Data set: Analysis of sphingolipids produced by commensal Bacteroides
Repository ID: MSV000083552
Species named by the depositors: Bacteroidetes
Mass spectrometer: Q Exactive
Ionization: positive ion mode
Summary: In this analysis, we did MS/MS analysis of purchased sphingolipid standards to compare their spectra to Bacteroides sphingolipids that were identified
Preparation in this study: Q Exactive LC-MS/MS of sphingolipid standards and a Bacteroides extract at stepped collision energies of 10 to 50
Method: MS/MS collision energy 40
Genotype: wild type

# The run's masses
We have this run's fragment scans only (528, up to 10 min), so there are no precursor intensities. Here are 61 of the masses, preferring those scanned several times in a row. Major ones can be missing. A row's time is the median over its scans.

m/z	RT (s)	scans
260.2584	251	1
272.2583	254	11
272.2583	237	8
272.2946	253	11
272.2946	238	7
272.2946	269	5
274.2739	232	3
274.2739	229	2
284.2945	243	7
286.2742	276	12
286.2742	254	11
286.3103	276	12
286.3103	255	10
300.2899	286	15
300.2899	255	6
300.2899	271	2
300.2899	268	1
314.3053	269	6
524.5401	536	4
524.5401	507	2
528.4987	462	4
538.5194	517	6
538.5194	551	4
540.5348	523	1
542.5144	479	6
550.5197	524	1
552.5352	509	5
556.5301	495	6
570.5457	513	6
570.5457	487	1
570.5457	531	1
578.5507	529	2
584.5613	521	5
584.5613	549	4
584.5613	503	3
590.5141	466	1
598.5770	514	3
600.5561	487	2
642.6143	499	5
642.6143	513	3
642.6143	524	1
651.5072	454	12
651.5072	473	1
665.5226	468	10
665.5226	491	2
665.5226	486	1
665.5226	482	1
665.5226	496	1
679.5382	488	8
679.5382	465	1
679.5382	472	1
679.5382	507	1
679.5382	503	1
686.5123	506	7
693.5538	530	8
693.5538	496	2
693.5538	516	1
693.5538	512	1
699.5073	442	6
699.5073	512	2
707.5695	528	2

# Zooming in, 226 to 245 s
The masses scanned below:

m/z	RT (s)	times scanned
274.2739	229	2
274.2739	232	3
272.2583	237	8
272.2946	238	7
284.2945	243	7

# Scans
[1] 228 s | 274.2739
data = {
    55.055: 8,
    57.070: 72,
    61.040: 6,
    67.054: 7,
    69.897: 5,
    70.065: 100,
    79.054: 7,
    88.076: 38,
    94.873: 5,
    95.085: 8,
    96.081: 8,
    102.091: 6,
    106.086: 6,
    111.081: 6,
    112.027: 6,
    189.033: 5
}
Composition C16H36NO2+; not identified further.
Annotated peaks: 111.081 C7H11O+; 106.086 C4H12NO2+; 102.091 C5H12NO+; 96.081 C6H10N+; 95.085 C7H11+; 88.076 C4H10NO+; 79.054 C6H7+; 70.065 C4H8N+; 67.054 C5H7+; 57.070 C4H9+; 55.055 C4H7+
Chance of each structure: Lauryldiethanolamine, CCCCCCCCCCCCN(CCO)CCO as [M+H]+, p=0.32; 2-[2-ethyldecyl(2-hydroxyethyl)amino]ethanol, CCCCCCCCC(CC)CN(CCO)CCO as [M+H]+, p=0.05; Palmitic acid, CCCCCCCCCCCCCCCC(=O)O as [M+NH4]+, p=0.04; something else, p=0.59

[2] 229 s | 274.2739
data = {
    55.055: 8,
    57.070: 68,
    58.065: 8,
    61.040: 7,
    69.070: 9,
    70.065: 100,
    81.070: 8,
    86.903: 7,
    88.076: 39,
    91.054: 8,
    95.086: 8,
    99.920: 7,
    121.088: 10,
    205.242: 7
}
Composition C16H36NO2+; not identified further.
Annotated peaks: 95.086 C7H11+; 88.076 C4H10NO+; 81.070 C6H9+; 70.065 C4H8N+; 69.070 C5H9+; 58.065 C3H8N+; 57.070 C4H9+; 55.055 C4H7+
Chance of each structure: Lauryldiethanolamine, CCCCCCCCCCCCN(CCO)CCO as [M+H]+, p=0.32; 2-[2-ethyldecyl(2-hydroxyethyl)amino]ethanol, CCCCCCCCC(CC)CN(CCO)CCO as [M+H]+, p=0.05; Palmitic acid, CCCCCCCCCCCCCCCC(=O)O as [M+NH4]+, p=0.04; something else, p=0.59

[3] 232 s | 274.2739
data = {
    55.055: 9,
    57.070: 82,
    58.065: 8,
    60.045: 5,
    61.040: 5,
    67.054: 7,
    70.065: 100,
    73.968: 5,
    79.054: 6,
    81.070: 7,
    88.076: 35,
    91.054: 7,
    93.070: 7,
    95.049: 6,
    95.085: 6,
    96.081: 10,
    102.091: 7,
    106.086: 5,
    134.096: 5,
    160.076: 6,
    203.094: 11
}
Composition C16H36NO2+; not identified further.
Annotated peaks: 106.086 C4H12NO2+; 102.091 C5H12NO+; 96.081 C6H10N+; 95.085 C7H11+; 93.070 C7H9+; 88.076 C4H10NO+; 81.070 C6H9+; 79.054 C6H7+; 70.065 C4H8N+; 67.054 C5H7+; 60.045 C2H6NO+; 58.065 C3H8N+; 57.070 C4H9+; 55.055 C4H7+
Chance of each structure: Lauryldiethanolamine, CCCCCCCCCCCCN(CCO)CCO as [M+H]+, p=0.32; 2-[2-ethyldecyl(2-hydroxyethyl)amino]ethanol, CCCCCCCCC(CC)CN(CCO)CCO as [M+H]+, p=0.05; Palmitic acid, CCCCCCCCCCCCCCCC(=O)O as [M+NH4]+, p=0.04; something else, p=0.59

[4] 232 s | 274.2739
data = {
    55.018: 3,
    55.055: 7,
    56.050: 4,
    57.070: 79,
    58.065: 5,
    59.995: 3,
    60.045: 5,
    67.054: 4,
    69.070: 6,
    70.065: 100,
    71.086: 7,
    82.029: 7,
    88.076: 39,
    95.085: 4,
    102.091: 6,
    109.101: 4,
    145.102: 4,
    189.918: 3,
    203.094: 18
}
Composition C16H36NO2+; not identified further.
Annotated peaks: 109.101 C8H13+; 102.091 C5H12NO+; 95.085 C7H11+; 88.076 C4H10NO+; 71.086 C5H11+; 70.065 C4H8N+; 69.070 C5H9+; 67.054 C5H7+; 60.045 C2H6NO+; 58.065 C3H8N+; 57.070 C4H9+; 55.055 C4H7+
Chance of each structure: Lauryldiethanolamine, CCCCCCCCCCCCN(CCO)CCO as [M+H]+, p=0.33; 2-[2-ethyldecyl(2-hydroxyethyl)amino]ethanol, CCCCCCCCC(CC)CN(CCO)CCO as [M+H]+, p=0.05; Palmitic acid, CCCCCCCCCCCCCCCC(=O)O as [M+NH4]+, p=0.04; something else, p=0.58

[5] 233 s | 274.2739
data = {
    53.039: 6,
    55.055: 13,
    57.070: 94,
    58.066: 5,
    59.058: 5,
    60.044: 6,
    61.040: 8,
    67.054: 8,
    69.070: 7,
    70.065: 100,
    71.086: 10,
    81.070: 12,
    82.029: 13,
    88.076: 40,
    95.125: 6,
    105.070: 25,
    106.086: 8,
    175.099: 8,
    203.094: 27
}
Composition C16H36NO2+; not identified further.
Annotated peaks: 106.086 C4H12NO2+; 88.076 C4H10NO+; 81.070 C6H9+; 71.086 C5H11+; 70.065 C4H8N+; 69.070 C5H9+; 67.054 C5H7+; 60.044 C2H6NO+; 58.066 C3H8N+; 57.070 C4H9+; 55.055 C4H7+; 53.039 C4H5+
Chance of each structure: Lauryldiethanolamine, CCCCCCCCCCCCN(CCO)CCO as [M+H]+, p=0.32; 2-[2-ethyldecyl(2-hydroxyethyl)amino]ethanol, CCCCCCCCC(CC)CN(CCO)CCO as [M+H]+, p=0.05; Palmitic acid, CCCCCCCCCCCCCCCC(=O)O as [M+NH4]+, p=0.04; something else, p=0.59

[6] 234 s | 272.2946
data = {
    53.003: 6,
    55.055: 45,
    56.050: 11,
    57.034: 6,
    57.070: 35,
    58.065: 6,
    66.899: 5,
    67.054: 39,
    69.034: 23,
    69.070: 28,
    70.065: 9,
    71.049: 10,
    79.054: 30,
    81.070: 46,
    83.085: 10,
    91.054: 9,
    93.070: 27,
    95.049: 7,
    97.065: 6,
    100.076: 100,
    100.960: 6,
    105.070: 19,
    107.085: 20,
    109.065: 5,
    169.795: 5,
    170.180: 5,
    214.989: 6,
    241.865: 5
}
C17H38NO+; most likely C17H34O as [M+NH4]+. No structure assigned.

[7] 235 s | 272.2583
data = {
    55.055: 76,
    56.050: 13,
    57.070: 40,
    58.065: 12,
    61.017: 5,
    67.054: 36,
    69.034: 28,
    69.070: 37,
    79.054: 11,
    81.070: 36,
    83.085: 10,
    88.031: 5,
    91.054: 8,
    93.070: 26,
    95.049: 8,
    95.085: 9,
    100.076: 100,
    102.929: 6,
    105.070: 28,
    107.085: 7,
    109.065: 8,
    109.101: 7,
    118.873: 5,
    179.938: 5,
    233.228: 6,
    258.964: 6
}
C16H34NO2+; most likely C16H33NO2 as [M+H]+. No structure assigned.
Annotated peaks: 109.101 C8H13+; 109.065 C7H9O+; 107.085 C8H11+; 105.070 C8H9+; 100.076 C5H10NO+; 95.085 C7H11+; 95.049 C6H7O+; 93.070 C7H9+; 91.054 C7H7+; 83.085 C6H11+; 81.070 C6H9+; 79.054 C6H7+; 69.070 C5H9+; 69.034 C4H5O+; 67.054 C5H7+; 58.065 C3H8N+; 57.070 C4H9+; 56.050 C3H6N+; 55.055 C4H7+

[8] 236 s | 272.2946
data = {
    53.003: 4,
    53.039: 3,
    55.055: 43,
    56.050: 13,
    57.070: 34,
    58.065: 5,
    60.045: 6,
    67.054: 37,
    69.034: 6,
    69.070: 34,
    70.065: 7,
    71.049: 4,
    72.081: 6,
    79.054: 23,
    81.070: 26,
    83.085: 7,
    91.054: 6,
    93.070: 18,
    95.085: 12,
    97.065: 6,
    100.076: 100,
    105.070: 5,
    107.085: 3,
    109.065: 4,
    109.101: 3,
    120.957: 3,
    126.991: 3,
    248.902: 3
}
C17H38NO+; most likely C17H34O as [M+NH4]+. No structure assigned.
Annotated peaks: 95.085 C7H11+; 83.085 C6H11+; 81.070 C6H9+; 71.049 C4H7O+; 69.070 C5H9+; 67.054 C5H7+; 57.070 C4H9+; 55.055 C4H7+

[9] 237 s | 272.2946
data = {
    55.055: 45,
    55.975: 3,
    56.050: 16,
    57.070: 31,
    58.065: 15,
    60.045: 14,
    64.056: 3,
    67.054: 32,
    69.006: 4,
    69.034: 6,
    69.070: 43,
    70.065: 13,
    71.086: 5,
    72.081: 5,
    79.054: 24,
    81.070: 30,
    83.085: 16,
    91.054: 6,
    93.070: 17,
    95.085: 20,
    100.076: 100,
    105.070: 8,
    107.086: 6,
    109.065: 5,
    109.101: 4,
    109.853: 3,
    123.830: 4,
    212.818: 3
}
C17H38NO+; most likely C17H34O as [M+NH4]+. No structure assigned.
Annotated peaks: 95.085 C7H11+; 83.085 C6H11+; 81.070 C6H9+; 71.086 C5H11+; 69.070 C5H9+; 67.054 C5H7+; 57.070 C4H9+; 55.055 C4H7+

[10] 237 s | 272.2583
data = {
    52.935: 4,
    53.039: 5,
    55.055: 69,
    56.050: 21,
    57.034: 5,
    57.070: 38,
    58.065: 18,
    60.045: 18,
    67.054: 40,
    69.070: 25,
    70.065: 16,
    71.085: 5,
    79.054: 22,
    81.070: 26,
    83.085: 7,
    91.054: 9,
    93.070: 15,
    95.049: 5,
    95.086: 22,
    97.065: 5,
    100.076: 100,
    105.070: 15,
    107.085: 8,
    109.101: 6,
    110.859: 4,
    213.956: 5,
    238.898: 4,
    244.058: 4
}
C16H34NO2+; most likely C16H33NO2 as [M+H]+. No structure assigned.
Annotated peaks: 109.101 C8H13+; 107.085 C8H11+; 105.070 C8H9+; 100.076 C5H10NO+; 97.065 C6H9O+; 95.086 C7H11+; 95.049 C6H7O+; 93.070 C7H9+; 91.054 C7H7+; 83.085 C6H11+; 81.070 C6H9+; 79.054 C6H7+; 71.085 C5H11+; 70.065 C4H8N+; 69.070 C5H9+; 67.054 C5H7+; 60.045 C2H6NO+; 58.065 C3H8N+; 57.070 C4H9+; 57.034 C3H5O+; 56.050 C3H6N+; 55.055 C4H7+; 53.039 C4H5+

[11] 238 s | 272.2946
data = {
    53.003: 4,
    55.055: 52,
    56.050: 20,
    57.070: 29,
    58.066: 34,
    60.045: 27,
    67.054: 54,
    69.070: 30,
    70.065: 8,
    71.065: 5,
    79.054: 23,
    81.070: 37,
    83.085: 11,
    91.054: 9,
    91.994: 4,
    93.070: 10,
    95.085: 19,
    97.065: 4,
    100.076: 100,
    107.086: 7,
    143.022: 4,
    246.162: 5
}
Composition C17H38NO+; not identified further.
Annotated peaks: 95.085 C7H11+; 83.085 C6H11+; 81.070 C6H9+; 69.070 C5H9+; 67.054 C5H7+; 57.070 C4H9+; 55.055 C4H7+

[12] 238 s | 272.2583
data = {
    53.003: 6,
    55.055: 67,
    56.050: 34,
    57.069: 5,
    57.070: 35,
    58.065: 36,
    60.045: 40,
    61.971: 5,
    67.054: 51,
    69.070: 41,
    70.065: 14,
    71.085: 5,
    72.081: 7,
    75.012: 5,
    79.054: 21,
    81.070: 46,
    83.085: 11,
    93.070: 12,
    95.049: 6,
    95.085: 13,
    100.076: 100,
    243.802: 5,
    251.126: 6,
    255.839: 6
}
C16H34NO2+; most likely C16H33NO2 as [M+H]+. No structure assigned.
Annotated peaks: 100.076 C5H10NO+; 95.085 C7H11+; 95.049 C6H7O+; 93.070 C7H9+; 83.085 C6H11+; 81.070 C6H9+; 79.054 C6H7+; 72.081 C4H10N+; 71.085 C5H11+; 70.065 C4H8N+; 69.070 C5H9+; 67.054 C5H7+; 60.045 C2H6NO+; 58.065 C3H8N+; 57.070 C4H9+; 57.069 C4H9+; 56.050 C3H6N+; 55.055 C4H7+; 53.003 C3HO+

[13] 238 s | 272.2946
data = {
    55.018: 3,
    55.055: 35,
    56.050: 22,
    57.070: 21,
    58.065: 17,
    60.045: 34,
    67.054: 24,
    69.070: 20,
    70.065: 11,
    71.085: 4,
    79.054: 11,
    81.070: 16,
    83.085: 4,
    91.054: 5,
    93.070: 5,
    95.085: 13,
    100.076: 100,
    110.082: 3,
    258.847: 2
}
Composition C17H38NO+; not identified further.
Annotated peaks: 95.085 C7H11+; 83.085 C6H11+; 81.070 C6H9+; 71.085 C5H11+; 69.070 C5H9+; 67.054 C5H7+; 57.070 C4H9+; 55.055 C4H7+

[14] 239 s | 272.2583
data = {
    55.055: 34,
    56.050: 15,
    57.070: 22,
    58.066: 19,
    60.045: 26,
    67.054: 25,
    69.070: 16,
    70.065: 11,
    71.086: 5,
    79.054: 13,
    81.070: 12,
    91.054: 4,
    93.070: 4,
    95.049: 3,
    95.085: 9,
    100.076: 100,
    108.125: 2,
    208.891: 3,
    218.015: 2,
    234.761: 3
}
C16H34NO2+; most likely C16H33NO2 as [M+H]+. No structure assigned.
Annotated peaks: 100.076 C5H10NO+; 95.085 C7H11+; 91.054 C7H7+; 81.070 C6H9+; 79.054 C6H7+; 71.086 C5H11+; 70.065 C4H8N+; 69.070 C5H9+; 67.054 C5H7+; 60.045 C2H6NO+; 58.066 C3H8N+; 57.070 C4H9+; 56.050 C3H6N+; 55.055 C4H7+

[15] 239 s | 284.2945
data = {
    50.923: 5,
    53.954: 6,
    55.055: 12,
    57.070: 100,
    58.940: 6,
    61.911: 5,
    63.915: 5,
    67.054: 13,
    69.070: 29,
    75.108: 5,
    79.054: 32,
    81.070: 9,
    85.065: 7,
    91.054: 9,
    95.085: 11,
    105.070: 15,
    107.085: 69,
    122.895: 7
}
Composition C18H38NO+; not identified further.
Annotated peaks: 107.085 C8H11+; 95.085 C7H11+; 85.065 C5H9O+; 81.070 C6H9+; 79.054 C6H7+; 69.070 C5H9+; 67.054 C5H7+; 57.070 C4H9+; 55.055 C4H7+

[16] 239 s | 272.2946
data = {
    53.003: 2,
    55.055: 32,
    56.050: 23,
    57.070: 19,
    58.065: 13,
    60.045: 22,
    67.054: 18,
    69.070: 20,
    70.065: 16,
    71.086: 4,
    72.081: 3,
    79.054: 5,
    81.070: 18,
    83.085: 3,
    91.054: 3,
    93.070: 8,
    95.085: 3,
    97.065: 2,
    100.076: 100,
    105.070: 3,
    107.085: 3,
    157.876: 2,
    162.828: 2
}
Composition C17H38NO+; not identified further.
Annotated peaks: 81.070 C6H9+; 69.070 C5H9+; 67.054 C5H7+; 57.070 C4H9+; 55.055 C4H7+

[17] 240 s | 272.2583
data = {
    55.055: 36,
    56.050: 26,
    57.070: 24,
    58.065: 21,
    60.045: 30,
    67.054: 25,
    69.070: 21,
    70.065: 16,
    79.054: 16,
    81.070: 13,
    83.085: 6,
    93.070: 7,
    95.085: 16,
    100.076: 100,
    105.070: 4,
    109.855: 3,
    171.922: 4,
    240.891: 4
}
C16H34NO2+; most likely C16H33NO2 as [M+H]+. No structure assigned.
Annotated peaks: 100.076 C5H10NO+; 95.085 C7H11+; 93.070 C7H9+; 83.085 C6H11+; 81.070 C6H9+; 79.054 C6H7+; 70.065 C4H8N+; 69.070 C5H9+; 67.054 C5H7+; 60.045 C2H6NO+; 58.065 C3H8N+; 57.070 C4H9+; 56.050 C3H6N+; 55.055 C4H7+

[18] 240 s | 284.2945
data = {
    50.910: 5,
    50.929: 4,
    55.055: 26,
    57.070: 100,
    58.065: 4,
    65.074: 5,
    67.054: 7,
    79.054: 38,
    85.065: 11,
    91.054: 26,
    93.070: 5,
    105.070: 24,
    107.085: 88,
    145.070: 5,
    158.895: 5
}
Composition C18H38NO+; not identified further.
Annotated peaks: 107.085 C8H11+; 93.070 C7H9+; 85.065 C5H9O+; 79.054 C6H7+; 67.054 C5H7+; 58.065 C3H8N+; 57.070 C4H9+; 55.055 C4H7+

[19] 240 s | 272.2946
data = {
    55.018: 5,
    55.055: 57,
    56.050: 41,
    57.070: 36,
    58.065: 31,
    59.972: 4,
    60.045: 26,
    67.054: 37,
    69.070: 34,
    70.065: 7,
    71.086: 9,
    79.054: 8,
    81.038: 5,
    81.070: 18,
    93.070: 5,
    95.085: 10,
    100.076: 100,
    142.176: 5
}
Composition C17H38NO+; not identified further.
Annotated peaks: 95.085 C7H11+; 81.070 C6H9+; 71.086 C5H11+; 69.070 C5H9+; 67.054 C5H7+; 57.070 C4H9+; 55.055 C4H7+

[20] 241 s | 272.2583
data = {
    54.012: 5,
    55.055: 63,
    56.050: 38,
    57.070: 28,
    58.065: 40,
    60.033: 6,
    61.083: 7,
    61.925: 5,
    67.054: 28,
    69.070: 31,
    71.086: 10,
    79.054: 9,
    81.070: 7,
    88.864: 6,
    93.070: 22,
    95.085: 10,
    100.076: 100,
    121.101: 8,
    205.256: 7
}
C16H34NO2+; most likely C16H33NO2 as [M+H]+. No structure assigned.
Annotated peaks: 121.101 C9H13+; 100.076 C5H10NO+; 95.085 C7H11+; 93.070 C7H9+; 81.070 C6H9+; 79.054 C6H7+; 71.086 C5H11+; 69.070 C5H9+; 67.054 C5H7+; 58.065 C3H8N+; 57.070 C4H9+; 56.050 C3H6N+; 55.055 C4H7+

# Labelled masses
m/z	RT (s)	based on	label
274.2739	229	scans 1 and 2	C16H36NO2+
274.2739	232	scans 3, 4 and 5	C16H36NO2+
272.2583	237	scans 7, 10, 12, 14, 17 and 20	probably C16H33NO2 [M+H]+
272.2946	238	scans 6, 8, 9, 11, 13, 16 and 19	probably C17H34O [M+NH4]+
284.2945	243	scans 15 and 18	C18H38NO+